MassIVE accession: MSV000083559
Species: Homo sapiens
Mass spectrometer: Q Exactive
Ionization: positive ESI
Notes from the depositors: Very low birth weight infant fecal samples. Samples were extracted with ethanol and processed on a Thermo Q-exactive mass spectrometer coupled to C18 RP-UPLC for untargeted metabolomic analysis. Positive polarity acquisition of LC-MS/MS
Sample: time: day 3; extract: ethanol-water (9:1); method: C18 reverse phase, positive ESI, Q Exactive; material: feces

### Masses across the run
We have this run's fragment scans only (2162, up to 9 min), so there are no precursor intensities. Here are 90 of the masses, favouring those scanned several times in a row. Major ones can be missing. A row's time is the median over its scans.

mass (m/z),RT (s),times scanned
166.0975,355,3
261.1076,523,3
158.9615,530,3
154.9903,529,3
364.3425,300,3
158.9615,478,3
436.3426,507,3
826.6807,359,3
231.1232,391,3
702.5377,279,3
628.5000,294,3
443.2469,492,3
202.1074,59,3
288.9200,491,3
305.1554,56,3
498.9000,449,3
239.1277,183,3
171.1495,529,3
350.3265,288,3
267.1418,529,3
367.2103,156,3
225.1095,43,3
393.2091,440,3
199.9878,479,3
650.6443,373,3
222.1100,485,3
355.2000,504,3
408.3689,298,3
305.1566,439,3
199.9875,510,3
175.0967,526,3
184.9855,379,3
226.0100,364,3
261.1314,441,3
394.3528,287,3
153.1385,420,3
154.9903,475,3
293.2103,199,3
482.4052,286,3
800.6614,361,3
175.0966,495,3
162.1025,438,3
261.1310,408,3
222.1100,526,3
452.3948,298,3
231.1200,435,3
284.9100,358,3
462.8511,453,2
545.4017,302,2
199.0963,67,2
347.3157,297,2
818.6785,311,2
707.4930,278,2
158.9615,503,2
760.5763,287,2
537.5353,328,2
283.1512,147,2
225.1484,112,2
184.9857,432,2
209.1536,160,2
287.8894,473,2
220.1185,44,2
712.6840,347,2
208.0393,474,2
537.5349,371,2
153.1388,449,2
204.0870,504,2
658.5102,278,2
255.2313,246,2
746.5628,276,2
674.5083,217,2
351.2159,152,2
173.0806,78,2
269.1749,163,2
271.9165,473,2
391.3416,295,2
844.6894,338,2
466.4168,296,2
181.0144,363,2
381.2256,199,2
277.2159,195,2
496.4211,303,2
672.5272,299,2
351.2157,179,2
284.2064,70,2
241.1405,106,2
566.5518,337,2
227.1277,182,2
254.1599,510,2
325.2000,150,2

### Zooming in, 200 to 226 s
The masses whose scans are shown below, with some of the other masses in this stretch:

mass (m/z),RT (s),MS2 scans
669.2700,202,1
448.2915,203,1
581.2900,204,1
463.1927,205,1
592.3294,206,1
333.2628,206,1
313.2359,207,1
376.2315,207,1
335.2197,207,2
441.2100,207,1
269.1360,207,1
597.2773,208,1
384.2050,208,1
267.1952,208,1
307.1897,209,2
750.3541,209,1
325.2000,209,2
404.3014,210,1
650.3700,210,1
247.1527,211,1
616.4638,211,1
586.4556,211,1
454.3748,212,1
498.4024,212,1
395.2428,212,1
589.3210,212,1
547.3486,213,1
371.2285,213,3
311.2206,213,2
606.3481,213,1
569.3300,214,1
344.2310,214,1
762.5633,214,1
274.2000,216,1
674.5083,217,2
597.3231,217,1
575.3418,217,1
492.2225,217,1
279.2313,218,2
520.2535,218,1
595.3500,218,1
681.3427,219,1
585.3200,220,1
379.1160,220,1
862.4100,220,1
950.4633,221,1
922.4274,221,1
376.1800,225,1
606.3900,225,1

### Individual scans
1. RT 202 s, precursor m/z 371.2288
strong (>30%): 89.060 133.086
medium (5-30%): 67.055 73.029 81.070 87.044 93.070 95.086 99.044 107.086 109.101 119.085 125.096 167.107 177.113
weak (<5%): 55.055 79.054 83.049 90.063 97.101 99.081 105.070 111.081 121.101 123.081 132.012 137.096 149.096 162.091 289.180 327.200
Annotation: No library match. Candidate ion formulas, none certain: C16H35O9+ 0.34. By mass alone: 119.085 C9H11+, 109.101 C8H13+, 107.086 C8H11+, 95.086 C7H11+, 93.070 C7H9+, 89.060 C4H9O2+, 87.044 C4H7O2+, 81.070 C6H9+, 73.029 C3H5O2+, 67.055 C5H7+. Possible markers: 89.060 (polyethylene glycol unit).

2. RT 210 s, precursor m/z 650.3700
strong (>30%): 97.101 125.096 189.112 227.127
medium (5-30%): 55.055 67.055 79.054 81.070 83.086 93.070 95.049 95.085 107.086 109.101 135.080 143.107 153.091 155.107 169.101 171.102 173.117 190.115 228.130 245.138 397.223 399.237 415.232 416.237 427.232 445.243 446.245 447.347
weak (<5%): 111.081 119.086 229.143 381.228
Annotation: Ion formula probably C31H56NO13+.
Peak assignments: 55.055 C4H7+; 67.055 C5H7+; 79.054 C6H7+; 81.070 C6H9+; 83.086 C6H11+; 93.070 C7H9+; 95.049 C6H7O+; 95.085 C7H11+; 97.101 C7H13+; 107.086 C8H11+; 109.101 C8H13+; 111.081 C7H11O+; 119.086 C9H11+; 125.096 C8H13O+; 135.080 C9H11O+; 143.107 C8H15O2+; 153.091 C9H13O2+; 155.107 C9H15O2+; 169.101 C13H13+; 171.102 C9H15O3+; 173.117 C9H17O3+; 189.112 C9H17O4+; 227.127 C12H19O4+; 229.143 C12H21O4+; 245.138 C12H21O5+; 381.228 C21H33O6+; 397.223 C21H33O7+; 399.237 C21H35O7+; 415.232 C21H35O8+; 427.232 C22H35O8+; 445.243 C22H37O9+; 447.347 C28H47O4+

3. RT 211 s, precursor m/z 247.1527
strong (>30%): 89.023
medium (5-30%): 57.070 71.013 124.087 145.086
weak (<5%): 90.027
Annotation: [M+H]+ of C12H22O5; best candidate, uncertain: dibutyl (s)-malate, CCCCOC(=O)CC(O)C(=O)OCCCC. Class: Hydroxy acids and derivatives.
Peak assignments: 57.070 C4H9+; 71.013 C3H3O2+; 89.023 C3H5O3+; 145.086 C7H13O3+
Candidates for C12H22O5 [M+H]+, with the chance of each: dibutyl (s)-malate, CCCCOC(=O)CC(O)C(=O)OCCCC: 67%; not listed: 33%

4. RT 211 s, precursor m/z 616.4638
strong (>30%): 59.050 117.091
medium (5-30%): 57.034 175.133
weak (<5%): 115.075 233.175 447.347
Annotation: [M+NH4]+ of C30H62O11, probably PPG (10), CC(O)COC(C)COC(C)COC(C)COC(C)COC(C)COC(C)COC(C)COC(C)COC(C)CO. Class: Organooxygen compounds.
Peak assignments: 57.034 C3H5O+; 59.050 C3H7O+; 115.075 C6H11O2+; 117.091 C6H13O2+; 175.133 C9H19O3+; 233.175 C12H25O4+
Candidates for C30H62O11 [M+NH4]+, with the chance of each: PPG (10), CC(O)COC(C)COC(C)COC(C)COC(C)COC(C)COC(C)COC(C)COC(C)COC(C)CO: 81%; CC(O)COC(C)COC(C)COC(C)COC(C)COCC(C)OCC(C)OCC(C)OCC(C)OCC(C)O: 6%; not listed: 13%

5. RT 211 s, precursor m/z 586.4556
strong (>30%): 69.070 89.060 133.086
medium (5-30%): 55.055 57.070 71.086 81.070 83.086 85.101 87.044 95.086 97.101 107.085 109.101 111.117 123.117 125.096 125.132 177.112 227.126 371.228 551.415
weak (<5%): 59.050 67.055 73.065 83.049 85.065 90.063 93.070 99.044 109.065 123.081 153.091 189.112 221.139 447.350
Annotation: Ion C29H64NO10+, likely [M+NH4]+ of C29H60O10; structure open. This scan alone may not settle the call.
Peak assignments: 55.055 C4H7+; 57.070 C4H9+; 59.050 C3H7O+; 67.055 C5H7+; 69.070 C5H9+; 71.086 C5H11+; 81.070 C6H9+; 83.086 C6H11+; 85.101 C6H13+; 87.044 C4H7O2+; 89.060 C4H9O2+; 93.070 C7H9+; 95.086 C7H11+; 97.101 C7H13+; 99.044 C5H7O2+; 107.085 C8H11+; 109.101 C8H13+; 111.117 C8H15+; 123.081 C8H11O+; 123.117 C9H15+; 125.096 C8H13O+; 125.132 C9H17+; 133.086 C6H13O3+; 177.112 C8H17O4+; 189.112 C9H17O4+; 227.126 C12H19O4+; 371.228 C16H35O9+; 551.415 C29H59O9+
Candidates for C29H60O10 [M+NH4]+, with the chance of each: CCCCCCCCCCCC(O)COCCOCCOCCOCCOCCOCCOCCOCCO (in silico): 9%; CCCCCCCCCCCOCCOCCOCCOCCOCCOCCOCCOCCOCCO: 4%; not listed: 87%

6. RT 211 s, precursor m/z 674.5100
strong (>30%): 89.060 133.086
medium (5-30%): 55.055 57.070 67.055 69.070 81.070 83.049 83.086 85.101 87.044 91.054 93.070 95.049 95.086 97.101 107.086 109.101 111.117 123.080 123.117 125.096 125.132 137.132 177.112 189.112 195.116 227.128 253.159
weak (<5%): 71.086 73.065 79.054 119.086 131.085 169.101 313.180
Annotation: [M+NH4]+ of C33H68O12; a weak lead is CCCCCCCCCCCOCCOCCOCCOCCOCCOCCOCCOCCOCCOCCOCCO or something close to it.
Peak assignments: 55.055 C4H7+; 57.070 C4H9+; 67.055 C5H7+; 69.070 C5H9+; 71.086 C5H11+; 73.065 C4H9O+; 79.054 C6H7+; 81.070 C6H9+; 83.049 C5H7O+; 83.086 C6H11+; 85.101 C6H13+; 87.044 C4H7O2+; 89.060 C4H9O2+; 91.054 C7H7+; 93.070 C7H9+; 95.049 C6H7O+; 95.086 C7H11+; 97.101 C7H13+; 107.086 C8H11+; 109.101 C8H13+; 111.117 C8H15+; 119.086 C9H11+; 123.080 C8H11O+; 123.117 C9H15+; 125.096 C8H13O+; 125.132 C9H17+; 131.085 C10H11+; 133.086 C6H13O3+; 137.132 C10H17+; 169.101 C13H13+; 177.112 C8H17O4+; 189.112 C9H17O4+; 195.116 C15H15+; 227.128 C12H19O4+; 253.159 C18H21O+; 313.180 C20H25O3+

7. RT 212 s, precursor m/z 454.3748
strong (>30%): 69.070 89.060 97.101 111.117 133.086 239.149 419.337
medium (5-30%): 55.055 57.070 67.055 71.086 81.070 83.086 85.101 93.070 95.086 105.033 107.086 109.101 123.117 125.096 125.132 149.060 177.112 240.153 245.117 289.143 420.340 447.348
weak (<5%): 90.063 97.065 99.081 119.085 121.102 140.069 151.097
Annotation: Ion C23H52NO7+, likely [M+NH4]+ of C23H48O7; structure open.
Peak assignments: 55.055 C4H7+; 57.070 C4H9+; 67.055 C5H7+; 69.070 C5H9+; 71.086 C5H11+; 81.070 C6H9+; 83.086 C6H11+; 85.101 C6H13+; 89.060 C4H9O2+; 93.070 C7H9+; 95.086 C7H11+; 97.065 C6H9O+; 97.101 C7H13+; 99.081 C6H11O+; 105.033 C7H5O+; 107.086 C8H11+; 109.101 C8H13+; 111.117 C8H15+; 119.085 C9H11+; 121.102 C9H13+; 123.117 C9H15+; 125.096 C8H13O+; 125.132 C9H17+; 133.086 C6H13O3+; 149.060 C9H9O2+; 151.097 C6H15O4+; 177.112 C8H17O4+; 239.149 C10H23O6+; 419.337 C23H47O6+

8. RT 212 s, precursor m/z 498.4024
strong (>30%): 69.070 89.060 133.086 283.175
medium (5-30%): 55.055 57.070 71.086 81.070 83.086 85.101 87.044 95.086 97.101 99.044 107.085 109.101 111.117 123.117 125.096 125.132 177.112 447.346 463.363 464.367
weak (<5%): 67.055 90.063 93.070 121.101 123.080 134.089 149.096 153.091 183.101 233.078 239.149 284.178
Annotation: Ion C25H56NO8+, likely [M+NH4]+ of C25H52O8; structure open.
Peak assignments: 55.055 C4H7+; 57.070 C4H9+; 67.055 C5H7+; 69.070 C5H9+; 71.086 C5H11+; 81.070 C6H9+; 83.086 C6H11+; 85.101 C6H13+; 87.044 C4H7O2+; 89.060 C4H9O2+; 95.086 C7H11+; 97.101 C7H13+; 99.044 C5H7O2+; 107.085 C8H11+; 109.101 C8H13+; 111.117 C8H15+; 123.080 C8H11O+; 123.117 C9H15+; 125.096 C8H13O+; 125.132 C9H17+; 133.086 C6H13O3+; 149.096 C10H13O+; 153.091 C9H13O2+; 177.112 C8H17O4+; 283.175 C12H27O7+; 463.363 C25H51O7+
Candidates for C25H52O8 [M+NH4]+, with the chance of each: CCCCCCCCCCCC(O)COCCOCCOCCOCCOCCOCCO (in silico): 10%; CCCCCCCCCCCOCCOCCOCCOCCOCCOCCOCCO: 4%; not listed: 86%

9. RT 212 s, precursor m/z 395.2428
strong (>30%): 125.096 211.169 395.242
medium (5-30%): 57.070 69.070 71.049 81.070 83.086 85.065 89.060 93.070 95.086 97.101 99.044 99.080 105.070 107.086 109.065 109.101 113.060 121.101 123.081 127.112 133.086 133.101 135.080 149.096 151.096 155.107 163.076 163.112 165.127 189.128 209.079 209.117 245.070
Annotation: Ion formula probably C22H35O6+. The call may need more than this one scan.
Peak assignments: 57.070 C4H9+; 69.070 C5H9+; 71.049 C4H7O+; 81.070 C6H9+; 83.086 C6H11+; 85.065 C5H9O+; 93.070 C7H9+; 95.086 C7H11+; 97.101 C7H13+; 99.044 C5H7O2+; 99.080 C6H11O+; 105.070 C8H9+; 107.086 C8H11+; 109.065 C7H9O+; 109.101 C8H13+; 113.060 C6H9O2+; 121.101 C9H13+; 123.081 C8H11O+; 125.096 C8H13O+; 127.112 C8H15O+; 133.101 C10H13+; 135.080 C9H11O+; 149.096 C10H13O+; 151.096 C6H15O4+; 155.107 C9H15O2+; 163.076 C10H11O2+; 163.112 C11H15O+; 165.127 C11H17O+; 189.128 C13H17O+; 209.117 C12H17O3+; 211.169 C13H23O2+; 395.242 C22H35O6+ precursor

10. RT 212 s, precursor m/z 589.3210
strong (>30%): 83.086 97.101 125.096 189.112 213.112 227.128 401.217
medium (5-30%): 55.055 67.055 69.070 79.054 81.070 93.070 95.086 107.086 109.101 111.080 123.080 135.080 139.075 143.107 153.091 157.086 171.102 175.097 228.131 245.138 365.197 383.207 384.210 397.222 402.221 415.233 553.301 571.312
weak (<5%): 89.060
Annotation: Ion formula probably C29H49O12+.
Peak assignments: 55.055 C4H7+; 67.055 C5H7+; 69.070 C5H9+; 79.054 C6H7+; 81.070 C6H9+; 83.086 C6H11+; 89.060 C4H9O2+; 93.070 C7H9+; 95.086 C7H11+; 97.101 C7H13+; 107.086 C8H11+; 109.101 C8H13+; 111.080 C7H11O+; 123.080 C8H11O+; 125.096 C8H13O+; 135.080 C9H11O+; 139.075 C8H11O2+; 143.107 C8H15O2+; 153.091 C9H13O2+; 157.086 C8H13O3+; 171.102 C9H15O3+; 175.097 C8H15O4+; 189.112 C9H17O4+; 213.112 C11H17O4+; 227.128 C12H19O4+; 245.138 C12H21O5+; 365.197 C20H29O6+; 383.207 C20H31O7+; 397.222 C21H33O7+; 401.217 C20H33O8+; 415.233 C21H35O8+; 553.301 C29H45O10+; 571.312 C29H47O11+

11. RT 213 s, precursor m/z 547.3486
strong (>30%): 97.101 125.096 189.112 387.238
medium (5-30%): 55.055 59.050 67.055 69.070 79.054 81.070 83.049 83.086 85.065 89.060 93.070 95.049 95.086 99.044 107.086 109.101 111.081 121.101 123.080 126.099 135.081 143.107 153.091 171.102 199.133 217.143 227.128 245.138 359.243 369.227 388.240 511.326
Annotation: Ion formula probably C28H51O10+. Another ion of the same compound would help confirm this.
Peak assignments: 55.055 C4H7+; 59.050 C3H7O+; 67.055 C5H7+; 69.070 C5H9+; 79.054 C6H7+; 81.070 C6H9+; 83.049 C5H7O+; 83.086 C6H11+; 85.065 C5H9O+; 89.060 C4H9O2+; 93.070 C7H9+; 95.049 C6H7O+; 95.086 C7H11+; 97.101 C7H13+; 99.044 C5H7O2+; 107.086 C8H11+; 109.101 C8H13+; 111.081 C7H11O+; 121.101 C9H13+; 123.080 C8H11O+; 125.096 C8H13O+; 135.081 C9H11O+; 143.107 C8H15O2+; 153.091 C9H13O2+; 171.102 C9H15O3+; 189.112 C9H17O4+; 199.133 C11H19O3+; 217.143 C11H21O4+; 227.128 C12H19O4+; 245.138 C12H21O5+; 359.243 C19H35O6+; 369.227 C20H33O6+; 387.238 C20H35O7+; 511.326 C28H47O8+

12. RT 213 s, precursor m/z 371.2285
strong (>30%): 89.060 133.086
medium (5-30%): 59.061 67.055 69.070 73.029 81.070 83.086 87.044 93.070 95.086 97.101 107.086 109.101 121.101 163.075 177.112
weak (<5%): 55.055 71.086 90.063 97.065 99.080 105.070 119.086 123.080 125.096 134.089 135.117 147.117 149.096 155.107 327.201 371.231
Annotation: Ion formula probably C16H35O9+.
Peak assignments: 67.055 C5H7+; 69.070 C5H9+; 73.029 C3H5O2+; 81.070 C6H9+; 83.086 C6H11+; 87.044 C4H7O2+; 89.060 C4H9O2+; 93.070 C7H9+; 95.086 C7H11+; 97.101 C7H13+; 105.070 C8H9+; 107.086 C8H11+; 109.101 C8H13+; 119.086 C9H11+; 121.101 C9H13+; 133.086 C6H13O3+; 155.107 C9H15O2+; 163.075 C10H11O2+; 177.112 C8H17O4+; 327.201 C14H31O8+; 371.231 C16H35O9+ precursor

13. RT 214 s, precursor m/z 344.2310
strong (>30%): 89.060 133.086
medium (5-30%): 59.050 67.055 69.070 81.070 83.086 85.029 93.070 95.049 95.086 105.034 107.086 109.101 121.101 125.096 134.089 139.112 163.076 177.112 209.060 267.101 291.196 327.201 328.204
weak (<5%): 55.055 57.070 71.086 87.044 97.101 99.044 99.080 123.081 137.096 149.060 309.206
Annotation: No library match. Formula: undetermined. By mass alone: 121.101 C9H13+, 109.101 C8H13+, 107.086 C8H11+, 95.086 C7H11+, 93.070 C7H9+, 89.060 C4H9O2+, 85.029 C4H5O2+, 83.086 C6H11+, 81.070 C6H9+, 69.070 C5H9+, 67.055 C5H7+, 59.050 C3H7O+. Possible markers: 89.060 (polyethylene glycol unit).

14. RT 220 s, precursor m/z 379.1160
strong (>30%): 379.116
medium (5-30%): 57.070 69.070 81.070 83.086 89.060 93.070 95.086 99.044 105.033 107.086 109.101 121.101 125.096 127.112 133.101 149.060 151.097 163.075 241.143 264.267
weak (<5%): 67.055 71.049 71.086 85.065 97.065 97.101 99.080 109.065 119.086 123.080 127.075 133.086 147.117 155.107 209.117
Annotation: Ion C20H20NaO6+, likely [M+Na]+ of C20H20O6; structure open.
Peak assignments: 57.070 C4H9+; 67.055 C5H7+; 69.070 C5H9+; 71.049 C4H7O+; 71.086 C5H11+; 81.070 C6H9+; 83.086 C6H11+; 85.065 C5H9O+; 89.060 C4H9O2+; 93.070 C7H9+; 95.086 C7H11+; 97.065 C6H9O+; 97.101 C7H13+; 99.044 C5H7O2+; 99.080 C6H11O+; 105.033 C7H5O+; 107.086 C8H11+; 109.065 C7H9O+; 109.101 C8H13+; 119.086 C9H11+; 121.101 C9H13+; 123.080 C8H11O+; 125.096 C8H13O+; 127.075 C7H11O2+; 127.112 C8H15O+; 133.086 C6H13O3+; 133.101 C10H13+; 147.117 C11H15+; 149.060 C9H9O2+; 155.107 C9H15O2+; 163.075 C10H11O2+; 209.117 C12H17O3+; 379.116 C20H20NaO6+ precursor

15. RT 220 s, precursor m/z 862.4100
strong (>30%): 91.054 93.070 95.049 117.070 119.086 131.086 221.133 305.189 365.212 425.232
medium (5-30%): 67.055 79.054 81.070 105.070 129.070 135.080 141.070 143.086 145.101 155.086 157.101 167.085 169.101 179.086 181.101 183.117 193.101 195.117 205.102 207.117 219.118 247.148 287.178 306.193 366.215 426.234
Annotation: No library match. Formula: undetermined. By mass alone: 169.101 C13H13+, 157.101 C12H13+, 155.086 C12H11+, 145.101 C11H13+, 143.086 C11H11+, 141.070 C11H9+, 131.086 C10H11+, 129.070 C10H9+, 119.086 C9H11+, 117.070 C9H9+, 105.070 C8H9+, 93.070 C7H9+, 91.054 C7H7+, 81.070 C6H9+, 79.054 C6H7+, 67.055 C5H7+. Possible markers: 91.054 (benzyl or tropylium).

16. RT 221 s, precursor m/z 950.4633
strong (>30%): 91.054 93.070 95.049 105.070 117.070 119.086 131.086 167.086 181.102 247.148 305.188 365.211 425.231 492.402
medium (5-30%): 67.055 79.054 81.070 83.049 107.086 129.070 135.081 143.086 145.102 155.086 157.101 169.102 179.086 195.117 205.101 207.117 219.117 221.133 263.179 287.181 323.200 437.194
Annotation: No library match. Formula: undetermined. By mass alone: 169.102 C13H13+, 157.101 C12H13+, 155.086 C12H11+, 145.102 C11H13+, 143.086 C11H11+, 131.086 C10H11+, 129.070 C10H9+, 119.086 C9H11+, 117.070 C9H9+, 107.086 C8H11+, 105.070 C8H9+, 93.070 C7H9+, 91.054 C7H7+, 81.070 C6H9+, 79.054 C6H7+, 67.055 C5H7+. Possible markers: 91.054 (benzyl or tropylium).

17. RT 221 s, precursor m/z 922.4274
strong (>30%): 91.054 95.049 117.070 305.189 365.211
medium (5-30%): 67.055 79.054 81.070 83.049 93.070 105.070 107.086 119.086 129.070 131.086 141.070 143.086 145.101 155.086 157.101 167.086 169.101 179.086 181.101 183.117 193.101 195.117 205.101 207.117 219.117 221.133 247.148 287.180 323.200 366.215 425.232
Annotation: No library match. Formula: undetermined. By mass alone: 169.101 C13H13+, 157.101 C12H13+, 155.086 C12H11+, 145.101 C11H13+, 143.086 C11H11+, 141.070 C11H9+, 131.086 C10H11+, 129.070 C10H9+, 119.086 C9H11+, 117.070 C9H9+, 107.086 C8H11+, 105.070 C8H9+, 93.070 C7H9+, 91.054 C7H7+, 81.070 C6H9+, 79.054 C6H7+, 67.055 C5H7+. Possible markers: 91.054 (benzyl or tropylium).

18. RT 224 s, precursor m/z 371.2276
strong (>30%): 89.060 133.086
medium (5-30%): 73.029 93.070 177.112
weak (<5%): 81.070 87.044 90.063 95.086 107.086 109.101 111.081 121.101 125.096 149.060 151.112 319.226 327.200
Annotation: [M+H]+ of C16H34O9; best candidate, uncertain: Octaethylene glycol, OCCOCCOCCOCCOCCOCCOCCOCCO.
Peak assignments: 73.029 C3H5O2+; 81.070 C6H9+; 87.044 C4H7O2+; 89.060 C4H9O2+; 93.070 C7H9+; 107.086 C8H11+; 133.086 C6H13O3+; 151.112 C10H15O+; 177.112 C8H17O4+; 327.200 C14H31O8+
Candidates for C16H34O9 [M+H]+, with the chance of each: Octaethylene glycol, OCCOCCOCCOCCOCCOCCOCCOCCO: 62%; not listed: 38%

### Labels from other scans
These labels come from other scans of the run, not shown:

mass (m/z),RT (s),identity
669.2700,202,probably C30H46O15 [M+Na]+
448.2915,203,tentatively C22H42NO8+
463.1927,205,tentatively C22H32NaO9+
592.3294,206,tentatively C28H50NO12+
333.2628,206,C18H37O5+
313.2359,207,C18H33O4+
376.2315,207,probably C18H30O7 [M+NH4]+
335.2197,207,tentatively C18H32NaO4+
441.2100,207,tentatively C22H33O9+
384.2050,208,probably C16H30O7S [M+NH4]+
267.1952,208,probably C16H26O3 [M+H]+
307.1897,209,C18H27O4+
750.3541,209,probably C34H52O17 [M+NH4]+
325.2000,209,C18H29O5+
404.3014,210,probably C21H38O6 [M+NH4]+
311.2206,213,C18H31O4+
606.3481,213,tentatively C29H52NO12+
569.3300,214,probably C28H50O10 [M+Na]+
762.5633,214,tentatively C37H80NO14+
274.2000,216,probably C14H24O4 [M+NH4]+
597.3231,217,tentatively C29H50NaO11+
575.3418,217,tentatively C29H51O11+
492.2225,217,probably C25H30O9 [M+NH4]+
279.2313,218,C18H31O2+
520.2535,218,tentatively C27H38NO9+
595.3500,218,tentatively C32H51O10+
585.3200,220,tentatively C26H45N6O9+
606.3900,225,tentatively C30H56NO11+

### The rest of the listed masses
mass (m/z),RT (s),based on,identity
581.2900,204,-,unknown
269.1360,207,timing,"probably [M+Na]+ of the molecule that gives 247.1527 (tentatively dibutyl (s)-malate), usually a lab contaminant"
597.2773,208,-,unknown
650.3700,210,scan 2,tentatively C31H56NO13+
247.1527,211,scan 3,"tentatively dibutyl (s)-malate, C12H22O5 [M+H]+, usually a lab contaminant"
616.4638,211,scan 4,"likely PPG (10), C30H62O11 [M+NH4]+, usually a lab contaminant"
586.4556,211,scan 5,"probably C29H60O10 [M+NH4]+, in a PEG-type series, so probably a contaminant"
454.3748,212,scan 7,"probably C23H48O7 [M+NH4]+, in a PEG-type series, so probably a contaminant"
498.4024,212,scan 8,"probably C25H52O8 [M+NH4]+, in a PEG-type series, so probably a contaminant"
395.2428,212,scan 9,tentatively C22H35O6+
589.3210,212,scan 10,tentatively C29H49O12+
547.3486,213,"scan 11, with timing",probably [M+H]+ of the molecule that gives 569.3300 (C28H50O10)
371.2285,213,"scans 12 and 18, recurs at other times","tentatively Octaethylene glycol, C16H34O9 [M+H]+, usually a lab contaminant (perhaps background, or a peak's tail)"
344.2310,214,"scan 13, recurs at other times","unknown (perhaps background, or a peak's tail)"
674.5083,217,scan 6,"tentatively CCCCCCCCCCCOCCOCCOCCOCCOCCOCCOCCOCCOCCOCCOCCO or an isomer, C33H68O12 [M+NH4]+, usually a lab contaminant"
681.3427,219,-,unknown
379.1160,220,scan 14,probably C20H20O6 [M+Na]+
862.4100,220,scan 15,unknown
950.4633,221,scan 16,unknown
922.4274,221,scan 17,unknown
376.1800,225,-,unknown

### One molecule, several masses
- At 211 s, 2 masses probably come from one molecule, tentatively dibutyl (s)-malate (C12H22O5), usually a lab contaminant: 247.1527 [M+H]+ and 269.1360 [M+Na]+.
- At 214 s, 2 masses probably come from one molecule, C28H50O10: 569.3300 [M+Na]+ and 547.3486 [M+H]+.